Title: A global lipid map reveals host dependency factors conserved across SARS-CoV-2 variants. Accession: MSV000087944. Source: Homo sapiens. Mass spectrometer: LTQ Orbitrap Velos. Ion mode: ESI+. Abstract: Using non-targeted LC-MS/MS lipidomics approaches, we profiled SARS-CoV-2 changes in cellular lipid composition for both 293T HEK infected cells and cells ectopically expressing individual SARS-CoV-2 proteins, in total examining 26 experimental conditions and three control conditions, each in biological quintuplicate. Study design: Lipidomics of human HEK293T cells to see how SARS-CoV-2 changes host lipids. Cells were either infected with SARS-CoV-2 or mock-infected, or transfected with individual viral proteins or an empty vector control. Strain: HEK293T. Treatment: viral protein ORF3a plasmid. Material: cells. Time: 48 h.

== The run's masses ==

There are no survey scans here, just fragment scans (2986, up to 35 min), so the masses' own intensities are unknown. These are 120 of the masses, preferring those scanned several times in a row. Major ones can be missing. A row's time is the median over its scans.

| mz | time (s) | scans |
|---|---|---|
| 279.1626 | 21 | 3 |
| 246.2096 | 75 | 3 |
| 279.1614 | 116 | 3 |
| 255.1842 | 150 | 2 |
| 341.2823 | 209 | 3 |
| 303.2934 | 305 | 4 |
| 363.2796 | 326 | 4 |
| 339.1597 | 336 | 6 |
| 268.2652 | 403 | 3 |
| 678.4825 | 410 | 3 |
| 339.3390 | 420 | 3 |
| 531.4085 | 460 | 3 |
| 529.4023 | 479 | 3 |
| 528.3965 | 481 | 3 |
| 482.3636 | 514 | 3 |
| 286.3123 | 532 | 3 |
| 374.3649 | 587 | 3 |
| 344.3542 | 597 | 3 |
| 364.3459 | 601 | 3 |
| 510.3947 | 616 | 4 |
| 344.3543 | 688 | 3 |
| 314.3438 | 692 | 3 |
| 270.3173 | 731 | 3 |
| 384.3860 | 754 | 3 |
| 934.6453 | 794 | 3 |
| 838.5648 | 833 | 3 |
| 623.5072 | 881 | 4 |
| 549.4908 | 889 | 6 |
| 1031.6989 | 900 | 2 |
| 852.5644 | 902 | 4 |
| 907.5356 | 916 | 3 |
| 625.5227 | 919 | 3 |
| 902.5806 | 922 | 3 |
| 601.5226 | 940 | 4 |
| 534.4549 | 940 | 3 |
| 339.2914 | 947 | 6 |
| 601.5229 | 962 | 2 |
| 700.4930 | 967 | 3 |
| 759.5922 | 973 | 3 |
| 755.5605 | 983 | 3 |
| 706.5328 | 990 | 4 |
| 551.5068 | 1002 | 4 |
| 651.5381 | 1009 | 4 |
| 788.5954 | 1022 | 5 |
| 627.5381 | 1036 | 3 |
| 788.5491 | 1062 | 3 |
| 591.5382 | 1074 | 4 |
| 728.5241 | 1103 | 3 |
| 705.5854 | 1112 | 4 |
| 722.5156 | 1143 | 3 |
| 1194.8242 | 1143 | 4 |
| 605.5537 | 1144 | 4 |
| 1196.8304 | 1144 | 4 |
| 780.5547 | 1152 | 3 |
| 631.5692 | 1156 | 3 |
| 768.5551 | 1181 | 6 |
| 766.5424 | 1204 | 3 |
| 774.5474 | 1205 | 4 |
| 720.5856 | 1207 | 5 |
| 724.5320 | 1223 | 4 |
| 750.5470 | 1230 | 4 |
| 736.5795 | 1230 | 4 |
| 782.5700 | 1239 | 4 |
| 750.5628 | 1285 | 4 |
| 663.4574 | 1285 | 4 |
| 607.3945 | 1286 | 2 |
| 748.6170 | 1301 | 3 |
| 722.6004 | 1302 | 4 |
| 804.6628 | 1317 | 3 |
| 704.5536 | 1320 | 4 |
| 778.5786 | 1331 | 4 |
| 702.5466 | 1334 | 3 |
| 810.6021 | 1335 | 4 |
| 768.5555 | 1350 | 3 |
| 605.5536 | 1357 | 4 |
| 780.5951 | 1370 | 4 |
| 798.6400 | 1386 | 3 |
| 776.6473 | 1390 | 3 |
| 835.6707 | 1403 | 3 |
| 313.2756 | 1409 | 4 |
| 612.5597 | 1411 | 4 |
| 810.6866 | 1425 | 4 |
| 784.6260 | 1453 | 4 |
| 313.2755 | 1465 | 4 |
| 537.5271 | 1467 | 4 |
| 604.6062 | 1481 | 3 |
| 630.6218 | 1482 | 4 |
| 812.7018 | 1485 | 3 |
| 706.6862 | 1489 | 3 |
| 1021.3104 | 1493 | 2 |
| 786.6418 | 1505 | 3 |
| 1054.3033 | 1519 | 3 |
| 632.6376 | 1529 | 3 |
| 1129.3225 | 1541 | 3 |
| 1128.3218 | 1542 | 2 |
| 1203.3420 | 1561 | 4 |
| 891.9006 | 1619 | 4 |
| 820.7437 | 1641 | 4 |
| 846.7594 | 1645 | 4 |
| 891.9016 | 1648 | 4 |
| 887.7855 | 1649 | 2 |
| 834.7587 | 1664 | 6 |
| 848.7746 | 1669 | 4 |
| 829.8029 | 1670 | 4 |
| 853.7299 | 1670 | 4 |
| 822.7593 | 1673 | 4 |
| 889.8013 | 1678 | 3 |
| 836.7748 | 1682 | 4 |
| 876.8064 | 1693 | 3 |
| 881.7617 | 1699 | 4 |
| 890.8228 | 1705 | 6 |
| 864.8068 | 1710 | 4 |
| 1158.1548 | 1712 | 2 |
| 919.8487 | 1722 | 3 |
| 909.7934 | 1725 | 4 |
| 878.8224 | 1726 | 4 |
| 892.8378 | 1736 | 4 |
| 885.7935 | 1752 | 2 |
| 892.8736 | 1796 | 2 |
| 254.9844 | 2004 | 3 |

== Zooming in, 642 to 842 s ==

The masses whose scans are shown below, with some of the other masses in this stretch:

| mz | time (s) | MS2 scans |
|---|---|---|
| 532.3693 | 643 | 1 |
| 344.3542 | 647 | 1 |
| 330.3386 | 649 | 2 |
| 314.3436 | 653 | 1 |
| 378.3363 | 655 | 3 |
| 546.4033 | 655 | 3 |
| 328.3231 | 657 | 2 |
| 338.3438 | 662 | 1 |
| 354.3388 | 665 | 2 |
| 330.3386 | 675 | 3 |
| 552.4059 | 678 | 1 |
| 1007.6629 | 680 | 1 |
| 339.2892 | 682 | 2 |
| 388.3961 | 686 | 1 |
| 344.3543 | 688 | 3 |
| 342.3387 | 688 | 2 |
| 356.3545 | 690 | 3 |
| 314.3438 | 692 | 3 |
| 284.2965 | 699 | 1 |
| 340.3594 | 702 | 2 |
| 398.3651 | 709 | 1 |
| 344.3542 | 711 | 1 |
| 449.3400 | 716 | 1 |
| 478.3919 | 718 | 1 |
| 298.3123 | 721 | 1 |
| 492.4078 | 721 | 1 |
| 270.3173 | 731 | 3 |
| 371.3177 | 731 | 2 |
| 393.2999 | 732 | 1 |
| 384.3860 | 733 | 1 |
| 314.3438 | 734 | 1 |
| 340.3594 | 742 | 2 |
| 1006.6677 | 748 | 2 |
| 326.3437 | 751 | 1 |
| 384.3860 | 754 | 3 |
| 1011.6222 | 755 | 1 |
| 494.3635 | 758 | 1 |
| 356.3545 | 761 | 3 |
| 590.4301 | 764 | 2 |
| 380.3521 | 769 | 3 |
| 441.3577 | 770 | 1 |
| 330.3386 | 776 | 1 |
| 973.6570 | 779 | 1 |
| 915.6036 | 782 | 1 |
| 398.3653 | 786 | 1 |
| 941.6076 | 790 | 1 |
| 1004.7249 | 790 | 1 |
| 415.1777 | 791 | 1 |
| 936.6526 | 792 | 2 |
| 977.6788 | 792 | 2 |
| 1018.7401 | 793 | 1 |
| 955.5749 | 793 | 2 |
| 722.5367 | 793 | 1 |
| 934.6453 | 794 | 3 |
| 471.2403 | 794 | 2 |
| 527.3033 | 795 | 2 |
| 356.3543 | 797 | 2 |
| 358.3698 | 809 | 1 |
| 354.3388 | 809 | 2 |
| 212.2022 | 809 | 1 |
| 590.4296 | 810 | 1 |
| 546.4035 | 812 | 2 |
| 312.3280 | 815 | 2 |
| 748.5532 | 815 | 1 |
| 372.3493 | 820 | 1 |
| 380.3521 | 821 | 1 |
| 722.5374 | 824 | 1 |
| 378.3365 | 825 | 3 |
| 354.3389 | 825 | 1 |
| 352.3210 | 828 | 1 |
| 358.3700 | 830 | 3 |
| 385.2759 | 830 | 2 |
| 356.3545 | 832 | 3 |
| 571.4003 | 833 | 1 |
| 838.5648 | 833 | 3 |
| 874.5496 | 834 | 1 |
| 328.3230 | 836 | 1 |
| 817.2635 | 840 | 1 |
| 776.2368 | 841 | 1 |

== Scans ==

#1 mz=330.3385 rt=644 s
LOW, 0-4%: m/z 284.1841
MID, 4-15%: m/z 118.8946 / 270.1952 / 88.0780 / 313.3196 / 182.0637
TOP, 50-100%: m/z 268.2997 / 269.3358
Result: Tentative composition C20H44NO2+. Much of the strong signal is not assigned to this ion.

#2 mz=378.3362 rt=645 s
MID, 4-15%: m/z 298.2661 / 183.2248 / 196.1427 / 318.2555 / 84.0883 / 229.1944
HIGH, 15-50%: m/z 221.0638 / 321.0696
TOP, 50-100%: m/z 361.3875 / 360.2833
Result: Ion formula C22H45NNaO2+; adduct and structure open. This ion alone may not settle the call. Much of the strong signal is not assigned to this ion.

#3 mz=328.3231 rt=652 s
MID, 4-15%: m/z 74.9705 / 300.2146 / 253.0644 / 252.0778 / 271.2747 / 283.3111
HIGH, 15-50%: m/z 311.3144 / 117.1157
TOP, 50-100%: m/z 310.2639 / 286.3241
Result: Tentative composition C20H42NO2+. Much of the strong signal is not assigned to this ion.

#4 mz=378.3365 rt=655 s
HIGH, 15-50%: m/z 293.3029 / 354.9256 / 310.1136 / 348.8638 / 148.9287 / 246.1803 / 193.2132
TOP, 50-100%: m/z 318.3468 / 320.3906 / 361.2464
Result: Ion formula C22H45NNaO2+; adduct and structure open. This ion alone may not settle the call. Much of the strong signal is not assigned to this ion.

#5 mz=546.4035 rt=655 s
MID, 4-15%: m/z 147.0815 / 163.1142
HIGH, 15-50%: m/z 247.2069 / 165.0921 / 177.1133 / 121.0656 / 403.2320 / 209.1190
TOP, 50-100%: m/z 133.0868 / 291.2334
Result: Tentatively CCCCCCCCCc1ccc(OCCOCCOCCOCCOCCOCCOCCO)cc1 or a related isomer (C29H52O8, [M+NH4]+). Estimated probability 0.51.
Structure candidates for C29H52O8 [M+NH4]+, most likely first: 0.21 CCCCCCCCCc1ccc(OCCOCCOCCOCCOCCOCCOCCO)cc1; 0.17 CCCCCCC(C)(C)c1ccc(OCCOCCOCCOCCOCCOCCOCCO)cc1; 0.62 not listed
Peaks: 291.2334 C19H31O2+; 247.2069 C17H27O+; 209.1190 C12H17O3+; 165.0921 C10H13O2+; 147.0815 C10H11O+; 121.0656 C8H9O+

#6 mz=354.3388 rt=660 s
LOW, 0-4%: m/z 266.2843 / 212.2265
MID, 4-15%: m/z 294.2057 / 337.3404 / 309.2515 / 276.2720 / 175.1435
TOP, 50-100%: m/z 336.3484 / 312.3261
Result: Tentative composition C22H44NO2+. Much of the strong signal is not assigned to this ion.

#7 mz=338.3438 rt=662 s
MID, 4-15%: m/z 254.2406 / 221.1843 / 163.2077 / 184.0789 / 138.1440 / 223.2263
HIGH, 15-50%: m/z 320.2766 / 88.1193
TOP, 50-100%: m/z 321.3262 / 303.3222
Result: Tentative composition C22H44NO+. This scan alone may not settle the call. Much of the strong signal is not assigned to this ion.

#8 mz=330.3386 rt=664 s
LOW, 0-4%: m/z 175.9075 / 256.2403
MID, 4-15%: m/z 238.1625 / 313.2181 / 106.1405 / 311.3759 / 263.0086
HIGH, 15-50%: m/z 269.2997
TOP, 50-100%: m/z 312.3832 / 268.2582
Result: Tentative composition C20H44NO2+. Much of the strong signal is not assigned to this ion.

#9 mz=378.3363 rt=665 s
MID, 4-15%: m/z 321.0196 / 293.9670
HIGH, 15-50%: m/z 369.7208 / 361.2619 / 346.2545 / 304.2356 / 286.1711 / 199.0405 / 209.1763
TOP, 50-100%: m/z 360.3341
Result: Tentative composition C22H45NNaO2+. This ion alone may not settle the call. Much of the strong signal is not assigned to this ion.

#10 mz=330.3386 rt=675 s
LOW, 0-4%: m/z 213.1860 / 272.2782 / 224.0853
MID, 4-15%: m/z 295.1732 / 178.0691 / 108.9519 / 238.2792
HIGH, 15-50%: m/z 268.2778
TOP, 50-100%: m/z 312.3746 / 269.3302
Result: Tentative composition C20H44NO2+. Much of the strong signal is not assigned to this ion.

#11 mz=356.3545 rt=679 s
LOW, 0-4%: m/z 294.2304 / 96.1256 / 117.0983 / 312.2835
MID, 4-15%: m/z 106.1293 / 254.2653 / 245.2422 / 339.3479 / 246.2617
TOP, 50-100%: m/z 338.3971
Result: Tentative composition C22H46NO2+. Much of the strong signal is not assigned to this ion.

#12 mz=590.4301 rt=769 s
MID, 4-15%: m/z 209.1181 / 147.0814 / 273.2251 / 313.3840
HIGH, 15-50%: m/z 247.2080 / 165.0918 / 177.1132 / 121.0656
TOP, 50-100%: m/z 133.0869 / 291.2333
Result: Tentatively CCCCCCCCCc1ccc(OCCOCCOCCOCCOCCOCCOCCOCCO)cc1 or a related isomer (C31H56O9, [M+NH4]+). Estimated probability 0.52.
Structure candidates for C31H56O9 [M+NH4]+, most likely first: 0.34 CCCCCCCCCc1ccc(OCCOCCOCCOCCOCCOCCOCCOCCO)cc1; 0.04 CCC(C)CCC(CC)c1ccc(OCCOCCOCCOCCOCCOCCOCCOCCO)cc1; 0.04 CCCCCCC(C)(C)c1ccc(OCCOCCOCCOCCOCCOCCOCCOCCO)cc1; 0.03 CCCCC(CCCC)c1ccc(OCCOCCOCCOCCOCCOCCOCCOCCO)cc1; 0.55 not listed
Peaks: 291.2333 C19H31O2+; 247.2080 C17H27O+; 209.1181 C12H17O3+; 165.0918 C10H13O2+; 147.0814 C10H11O+; 121.0656 C8H9O+

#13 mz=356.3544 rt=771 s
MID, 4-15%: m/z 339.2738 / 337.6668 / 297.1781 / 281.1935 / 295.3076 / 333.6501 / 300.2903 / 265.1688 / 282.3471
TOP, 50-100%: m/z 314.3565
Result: Ion formula C22H46NO2+; adduct and structure open.

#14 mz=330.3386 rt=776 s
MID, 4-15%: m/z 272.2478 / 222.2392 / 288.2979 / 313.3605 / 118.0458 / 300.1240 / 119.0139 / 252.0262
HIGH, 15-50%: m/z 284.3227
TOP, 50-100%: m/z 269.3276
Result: Tentative composition C20H44NO2+.

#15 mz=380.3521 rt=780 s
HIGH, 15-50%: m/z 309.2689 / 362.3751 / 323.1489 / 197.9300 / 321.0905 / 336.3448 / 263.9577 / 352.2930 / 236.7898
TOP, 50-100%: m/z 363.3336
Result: Tentative composition C22H47NNaO2+. This ion alone may not settle the call. Much of the strong signal is not assigned to this ion.

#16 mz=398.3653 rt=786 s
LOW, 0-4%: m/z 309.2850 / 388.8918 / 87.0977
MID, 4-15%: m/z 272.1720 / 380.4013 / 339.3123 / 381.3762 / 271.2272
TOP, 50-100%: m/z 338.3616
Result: Tentative composition C24H48NO3+. This scan alone may not settle the call.

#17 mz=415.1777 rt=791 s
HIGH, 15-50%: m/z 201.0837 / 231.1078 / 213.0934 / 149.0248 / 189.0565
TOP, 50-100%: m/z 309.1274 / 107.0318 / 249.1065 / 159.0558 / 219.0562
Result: By mass alone: 159.0558 C9H7N2O+.

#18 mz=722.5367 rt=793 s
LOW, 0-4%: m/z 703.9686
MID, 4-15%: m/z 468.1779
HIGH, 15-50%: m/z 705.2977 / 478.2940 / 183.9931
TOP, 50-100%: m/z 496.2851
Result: Tentative composition C38H77NO9P+. This scan alone may not settle the call. Much of the strong signal is not assigned to this ion.

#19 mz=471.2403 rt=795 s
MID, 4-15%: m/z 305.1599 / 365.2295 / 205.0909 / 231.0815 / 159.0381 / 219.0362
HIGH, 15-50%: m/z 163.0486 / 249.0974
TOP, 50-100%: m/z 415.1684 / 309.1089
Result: Ion formula C27H35O7+; adduct and structure open. This scan alone may not settle the call. Much of the strong signal is not assigned to this ion.

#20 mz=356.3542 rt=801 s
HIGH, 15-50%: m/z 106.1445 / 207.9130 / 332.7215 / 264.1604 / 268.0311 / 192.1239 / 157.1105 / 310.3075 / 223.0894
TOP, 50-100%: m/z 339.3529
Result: Ion formula C22H46NO2+; adduct and structure open. Much of the strong signal is not assigned to this ion.

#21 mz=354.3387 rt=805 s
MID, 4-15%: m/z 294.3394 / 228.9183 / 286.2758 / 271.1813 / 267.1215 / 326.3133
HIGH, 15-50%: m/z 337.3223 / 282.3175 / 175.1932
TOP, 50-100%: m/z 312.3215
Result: Tentative composition C22H44NO2+. Much of the strong signal is not assigned to this ion.

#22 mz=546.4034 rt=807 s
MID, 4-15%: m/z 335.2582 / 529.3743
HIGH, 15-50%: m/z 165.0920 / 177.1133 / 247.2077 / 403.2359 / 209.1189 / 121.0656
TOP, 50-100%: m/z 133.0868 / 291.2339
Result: Tentatively CCCCCCCCCc1ccc(OCCOCCOCCOCCOCCOCCOCCO)cc1 or a related isomer (C29H52O8, [M+NH4]+). Estimated probability 0.51.
Structure candidates for C29H52O8 [M+NH4]+, most likely first: 0.21 CCCCCCCCCc1ccc(OCCOCCOCCOCCOCCOCCOCCO)cc1; 0.17 CCCCCCC(C)(C)c1ccc(OCCOCCOCCOCCOCCOCCOCCO)cc1; 0.62 not listed
Peaks: 403.2359 C20H35O8+; 291.2339 C19H31O2+; 247.2077 C17H27O+; 209.1189 C12H17O3+; 165.0920 C10H13O2+; 121.0656 C8H9O+

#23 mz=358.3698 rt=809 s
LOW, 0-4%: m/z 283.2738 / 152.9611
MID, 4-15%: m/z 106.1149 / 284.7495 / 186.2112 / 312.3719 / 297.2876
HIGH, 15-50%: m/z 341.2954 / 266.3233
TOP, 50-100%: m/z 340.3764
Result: Tentative composition C22H48NO2+. Much of the strong signal is not assigned to this ion.

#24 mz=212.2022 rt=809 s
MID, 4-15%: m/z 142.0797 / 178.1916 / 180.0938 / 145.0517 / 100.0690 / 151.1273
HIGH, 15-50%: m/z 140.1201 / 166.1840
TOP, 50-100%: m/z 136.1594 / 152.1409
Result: Tentative composition C13H26NO+. Much of the strong signal is not assigned to this ion.

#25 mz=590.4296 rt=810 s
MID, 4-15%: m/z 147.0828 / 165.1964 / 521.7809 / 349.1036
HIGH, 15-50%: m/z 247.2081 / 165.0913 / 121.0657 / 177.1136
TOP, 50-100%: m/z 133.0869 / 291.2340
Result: Tentatively CCCCCCCCCc1ccc(OCCOCCOCCOCCOCCOCCOCCOCCO)cc1 or a related isomer (C31H56O9, [M+NH4]+). Estimated probability 0.52.
Structure candidates for C31H56O9 [M+NH4]+, most likely first: 0.33 CCCCCCCCCc1ccc(OCCOCCOCCOCCOCCOCCOCCOCCO)cc1; 0.04 CCC(C)CCC(CC)c1ccc(OCCOCCOCCOCCOCCOCCOCCOCCO)cc1; 0.04 CCCCCCC(C)(C)c1ccc(OCCOCCOCCOCCOCCOCCOCCOCCO)cc1; 0.03 CCCCC(CCCC)c1ccc(OCCOCCOCCOCCOCCOCCOCCOCCO)cc1; 0.56 not listed
Peaks: 291.2340 C19H31O2+; 247.2081 C17H27O+; 165.0913 C10H13O2+; 121.0657 C8H9O+

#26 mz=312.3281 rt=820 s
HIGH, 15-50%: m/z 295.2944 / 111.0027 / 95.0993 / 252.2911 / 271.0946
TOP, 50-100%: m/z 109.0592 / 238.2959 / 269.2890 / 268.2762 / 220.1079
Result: Tentative composition C20H42NO+. This scan alone may not settle the call. Much of the strong signal is not assigned to this ion.

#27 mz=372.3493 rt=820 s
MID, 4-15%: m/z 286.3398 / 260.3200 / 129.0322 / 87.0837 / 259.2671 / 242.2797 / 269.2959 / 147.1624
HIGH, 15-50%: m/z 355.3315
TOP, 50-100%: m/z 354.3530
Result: Tentative composition C22H46NO3+. Much of the strong signal is not assigned to this ion.

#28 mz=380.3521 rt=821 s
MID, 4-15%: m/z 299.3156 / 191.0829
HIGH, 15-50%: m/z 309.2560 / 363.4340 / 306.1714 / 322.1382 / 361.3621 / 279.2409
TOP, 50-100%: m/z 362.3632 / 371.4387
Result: Ion formula C22H47NNaO2+; adduct and structure open. This ion alone may not settle the call. Much of the strong signal is not assigned to this ion.

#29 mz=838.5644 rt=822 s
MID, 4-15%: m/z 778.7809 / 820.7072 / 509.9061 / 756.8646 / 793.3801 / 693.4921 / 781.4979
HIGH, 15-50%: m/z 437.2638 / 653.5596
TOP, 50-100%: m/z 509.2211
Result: A weak lead: PS 40:5, C46H80NO10P, [M+H]+. Estimated probability 0.58.
Peaks: 509.2211 C25H36NO8P+•

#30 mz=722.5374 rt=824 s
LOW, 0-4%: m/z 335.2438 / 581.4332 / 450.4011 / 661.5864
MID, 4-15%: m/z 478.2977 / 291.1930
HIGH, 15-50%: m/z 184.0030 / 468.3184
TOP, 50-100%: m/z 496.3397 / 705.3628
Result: Tentative composition C38H77NO9P+. This scan alone may not settle the call.

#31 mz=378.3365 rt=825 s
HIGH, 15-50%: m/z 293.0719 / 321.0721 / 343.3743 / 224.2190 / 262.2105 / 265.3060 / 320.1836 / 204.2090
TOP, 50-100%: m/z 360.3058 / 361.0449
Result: Ion formula C22H45NNaO2+; adduct and structure open. This ion alone may not settle the call. Much of the strong signal is not assigned to this ion.

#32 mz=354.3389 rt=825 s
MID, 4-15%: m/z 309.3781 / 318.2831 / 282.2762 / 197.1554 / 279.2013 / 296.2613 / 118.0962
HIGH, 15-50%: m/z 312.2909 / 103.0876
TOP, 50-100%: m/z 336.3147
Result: Tentative composition C22H44NO2+. Much of the strong signal is not assigned to this ion.

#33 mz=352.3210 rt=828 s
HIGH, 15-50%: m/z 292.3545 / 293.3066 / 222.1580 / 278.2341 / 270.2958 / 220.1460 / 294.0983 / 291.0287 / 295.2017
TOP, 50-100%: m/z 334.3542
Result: Ion formula C20H43NNaO2+; adduct and structure open. This ion alone may not settle the call. Much of the strong signal is not assigned to this ion.

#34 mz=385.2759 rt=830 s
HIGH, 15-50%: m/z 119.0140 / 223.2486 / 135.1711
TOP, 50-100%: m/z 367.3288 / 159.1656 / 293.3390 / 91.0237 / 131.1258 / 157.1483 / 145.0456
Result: Tentative composition C25H37O3+. Much of the strong signal is not assigned to this ion.

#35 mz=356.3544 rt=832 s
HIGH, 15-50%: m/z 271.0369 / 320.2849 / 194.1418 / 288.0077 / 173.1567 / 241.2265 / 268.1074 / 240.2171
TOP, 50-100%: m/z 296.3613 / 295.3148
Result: Ion formula C22H46NO2+; adduct and structure open. Much of the strong signal is not assigned to this ion.

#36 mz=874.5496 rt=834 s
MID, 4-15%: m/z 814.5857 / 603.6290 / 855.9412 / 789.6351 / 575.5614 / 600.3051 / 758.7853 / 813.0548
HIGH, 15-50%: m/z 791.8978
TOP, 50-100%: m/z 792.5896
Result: Tentative composition C45H81NO13P+. This ion alone may not settle the call. Much of the strong signal is not assigned to this ion.

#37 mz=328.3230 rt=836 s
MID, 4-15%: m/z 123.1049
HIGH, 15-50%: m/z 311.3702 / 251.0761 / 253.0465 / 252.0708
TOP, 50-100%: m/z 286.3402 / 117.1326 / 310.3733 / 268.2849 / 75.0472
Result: Tentative composition C20H42NO2+. Much of the strong signal is not assigned to this ion.

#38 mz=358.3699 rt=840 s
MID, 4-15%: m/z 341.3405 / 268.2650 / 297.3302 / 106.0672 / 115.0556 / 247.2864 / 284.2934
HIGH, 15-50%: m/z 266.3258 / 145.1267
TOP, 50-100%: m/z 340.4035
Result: Tentative composition C22H48NO2+.

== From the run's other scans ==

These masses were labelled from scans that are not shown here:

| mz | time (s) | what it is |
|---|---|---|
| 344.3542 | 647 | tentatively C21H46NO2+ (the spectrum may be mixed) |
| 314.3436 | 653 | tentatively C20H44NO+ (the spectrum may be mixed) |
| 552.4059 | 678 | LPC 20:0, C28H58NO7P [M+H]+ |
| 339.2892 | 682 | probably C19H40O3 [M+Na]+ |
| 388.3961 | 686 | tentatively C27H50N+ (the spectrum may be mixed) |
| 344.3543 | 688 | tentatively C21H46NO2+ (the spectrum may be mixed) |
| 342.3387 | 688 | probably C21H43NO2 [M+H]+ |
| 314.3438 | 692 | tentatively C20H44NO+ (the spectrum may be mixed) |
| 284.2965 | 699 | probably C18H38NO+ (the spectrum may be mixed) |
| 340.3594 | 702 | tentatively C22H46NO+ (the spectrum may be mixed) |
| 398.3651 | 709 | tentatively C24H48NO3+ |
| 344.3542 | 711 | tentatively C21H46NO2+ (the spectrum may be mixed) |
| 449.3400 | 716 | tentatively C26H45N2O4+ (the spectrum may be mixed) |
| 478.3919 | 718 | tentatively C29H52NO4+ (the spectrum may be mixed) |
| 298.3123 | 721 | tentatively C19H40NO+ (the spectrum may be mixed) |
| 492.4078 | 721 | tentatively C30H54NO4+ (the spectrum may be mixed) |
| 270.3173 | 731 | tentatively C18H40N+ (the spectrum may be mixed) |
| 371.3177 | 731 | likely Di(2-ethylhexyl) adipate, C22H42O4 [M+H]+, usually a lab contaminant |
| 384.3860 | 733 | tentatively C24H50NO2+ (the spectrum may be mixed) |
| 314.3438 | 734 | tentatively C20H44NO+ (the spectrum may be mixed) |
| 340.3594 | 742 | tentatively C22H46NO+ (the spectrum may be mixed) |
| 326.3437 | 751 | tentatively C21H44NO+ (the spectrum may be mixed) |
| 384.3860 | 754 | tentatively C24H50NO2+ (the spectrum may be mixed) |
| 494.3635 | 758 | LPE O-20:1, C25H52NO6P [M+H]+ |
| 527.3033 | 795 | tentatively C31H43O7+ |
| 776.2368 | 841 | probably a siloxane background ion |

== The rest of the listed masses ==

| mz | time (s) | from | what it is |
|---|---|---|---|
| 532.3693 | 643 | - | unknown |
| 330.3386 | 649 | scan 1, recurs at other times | tentatively C20H44NO2+ (the spectrum may be mixed) (perhaps background, or a peak's tail) |
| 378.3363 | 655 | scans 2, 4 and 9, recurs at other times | probably C22H45NNaO2+ (the spectrum may be mixed) (perhaps background, or a peak's tail) |
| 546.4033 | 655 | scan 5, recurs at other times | tentatively CCCCCCCCCc1ccc(OCCOCCOCCOCCOCCOCCOCCO)cc1 or an isomer, C29H52O8 [M+NH4]+, usually a lab contaminant (perhaps background, or a peak's tail) |
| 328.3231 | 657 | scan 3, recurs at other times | tentatively C20H42NO2+ (the spectrum may be mixed) (perhaps background, or a peak's tail) |
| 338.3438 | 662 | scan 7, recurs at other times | tentatively C22H44NO+ (the spectrum may be mixed) (perhaps background, or a peak's tail) |
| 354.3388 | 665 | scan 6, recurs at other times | tentatively C22H44NO2+ (the spectrum may be mixed) (perhaps background, or a peak's tail) |
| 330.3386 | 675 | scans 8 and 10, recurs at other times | tentatively C20H44NO2+ (the spectrum may be mixed) (perhaps background, or a peak's tail) |
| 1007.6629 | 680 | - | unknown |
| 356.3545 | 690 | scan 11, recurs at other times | tentatively C22H46NO2+ (the spectrum may be mixed) (perhaps background, or a peak's tail) |
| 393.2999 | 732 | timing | probably [M+Na]+ of the molecule that gives 371.3177 (likely Di(2-ethylhexyl) adipate), usually a lab contaminant |
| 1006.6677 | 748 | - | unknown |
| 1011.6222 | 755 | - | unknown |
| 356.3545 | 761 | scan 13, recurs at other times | probably C22H46NO2+ (perhaps background, or a peak's tail) |
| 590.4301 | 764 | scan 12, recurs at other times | tentatively CCCCCCCCCc1ccc(OCCOCCOCCOCCOCCOCCOCCOCCO)cc1 or an isomer, C31H56O9 [M+NH4]+, usually a lab contaminant (perhaps background, or a peak's tail) |
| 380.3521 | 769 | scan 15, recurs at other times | tentatively C22H47NNaO2+ (the spectrum may be mixed) (perhaps background, or a peak's tail) |
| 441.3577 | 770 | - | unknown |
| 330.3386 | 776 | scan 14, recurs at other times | tentatively C20H44NO2+ (perhaps background, or a peak's tail) |
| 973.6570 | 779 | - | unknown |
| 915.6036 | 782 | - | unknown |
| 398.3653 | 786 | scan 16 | tentatively C24H48NO3+ |
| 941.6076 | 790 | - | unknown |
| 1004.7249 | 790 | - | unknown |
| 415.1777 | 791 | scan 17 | unknown |
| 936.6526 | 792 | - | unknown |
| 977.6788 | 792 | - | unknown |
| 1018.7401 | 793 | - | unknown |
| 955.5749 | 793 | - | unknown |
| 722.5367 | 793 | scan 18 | tentatively C38H77NO9P+ (the spectrum may be mixed) |
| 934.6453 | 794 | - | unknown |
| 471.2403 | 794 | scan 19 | probably C27H35O7+ (the spectrum may be mixed) |
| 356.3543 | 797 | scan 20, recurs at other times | probably C22H46NO2+ (the spectrum may be mixed) (perhaps background, or a peak's tail) |
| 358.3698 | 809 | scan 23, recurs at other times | tentatively C22H48NO2+ (the spectrum may be mixed) (perhaps background, or a peak's tail) |
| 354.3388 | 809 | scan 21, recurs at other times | tentatively C22H44NO2+ (the spectrum may be mixed) (perhaps background, or a peak's tail) |
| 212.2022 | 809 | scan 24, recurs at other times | tentatively C13H26NO+ (the spectrum may be mixed) (perhaps background, or a peak's tail) |
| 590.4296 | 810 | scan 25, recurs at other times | tentatively CCCCCCCCCc1ccc(OCCOCCOCCOCCOCCOCCOCCOCCO)cc1 or an isomer, C31H56O9 [M+NH4]+, usually a lab contaminant (perhaps background, or a peak's tail) |
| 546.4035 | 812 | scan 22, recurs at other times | tentatively CCCCCCCCCc1ccc(OCCOCCOCCOCCOCCOCCOCCO)cc1 or an isomer, C29H52O8 [M+NH4]+, usually a lab contaminant (perhaps background, or a peak's tail) |
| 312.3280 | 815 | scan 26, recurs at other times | tentatively C20H42NO+ (the spectrum may be mixed) (perhaps background, or a peak's tail) |
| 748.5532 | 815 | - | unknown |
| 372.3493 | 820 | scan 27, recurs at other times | tentatively C22H46NO3+ (the spectrum may be mixed) (perhaps background, or a peak's tail) |
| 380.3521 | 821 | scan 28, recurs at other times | probably C22H47NNaO2+ (the spectrum may be mixed) (perhaps background, or a peak's tail) |
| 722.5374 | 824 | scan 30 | tentatively C38H77NO9P+ |
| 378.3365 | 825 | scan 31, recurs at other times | probably C22H45NNaO2+ (the spectrum may be mixed) (perhaps background, or a peak's tail) |
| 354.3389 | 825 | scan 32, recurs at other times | tentatively C22H44NO2+ (the spectrum may be mixed) (perhaps background, or a peak's tail) |
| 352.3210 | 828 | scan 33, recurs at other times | probably C20H43NNaO2+ (the spectrum may be mixed) (perhaps background, or a peak's tail) |
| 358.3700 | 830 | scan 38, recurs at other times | tentatively C22H48NO2+ (perhaps background, or a peak's tail) |
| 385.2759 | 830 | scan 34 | tentatively C25H37O3+ (the spectrum may be mixed) |
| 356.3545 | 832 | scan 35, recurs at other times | probably C22H46NO2+ (the spectrum may be mixed) (perhaps background, or a peak's tail) |
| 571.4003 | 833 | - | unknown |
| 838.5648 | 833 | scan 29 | tentatively PS 40:5, C46H80NO10P [M+H]+ |
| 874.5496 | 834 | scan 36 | tentatively C45H81NO13P+ (the spectrum may be mixed) |
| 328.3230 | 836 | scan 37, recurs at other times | tentatively C20H42NO2+ (the spectrum may be mixed) (perhaps background, or a peak's tail) |
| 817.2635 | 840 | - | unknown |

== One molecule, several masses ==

- At 731 s, 2 masses probably come from one molecule, likely Di(2-ethylhexyl) adipate (C22H42O4), usually a lab contaminant: 371.3177 [M+H]+ and 393.2999 [M+Na]+.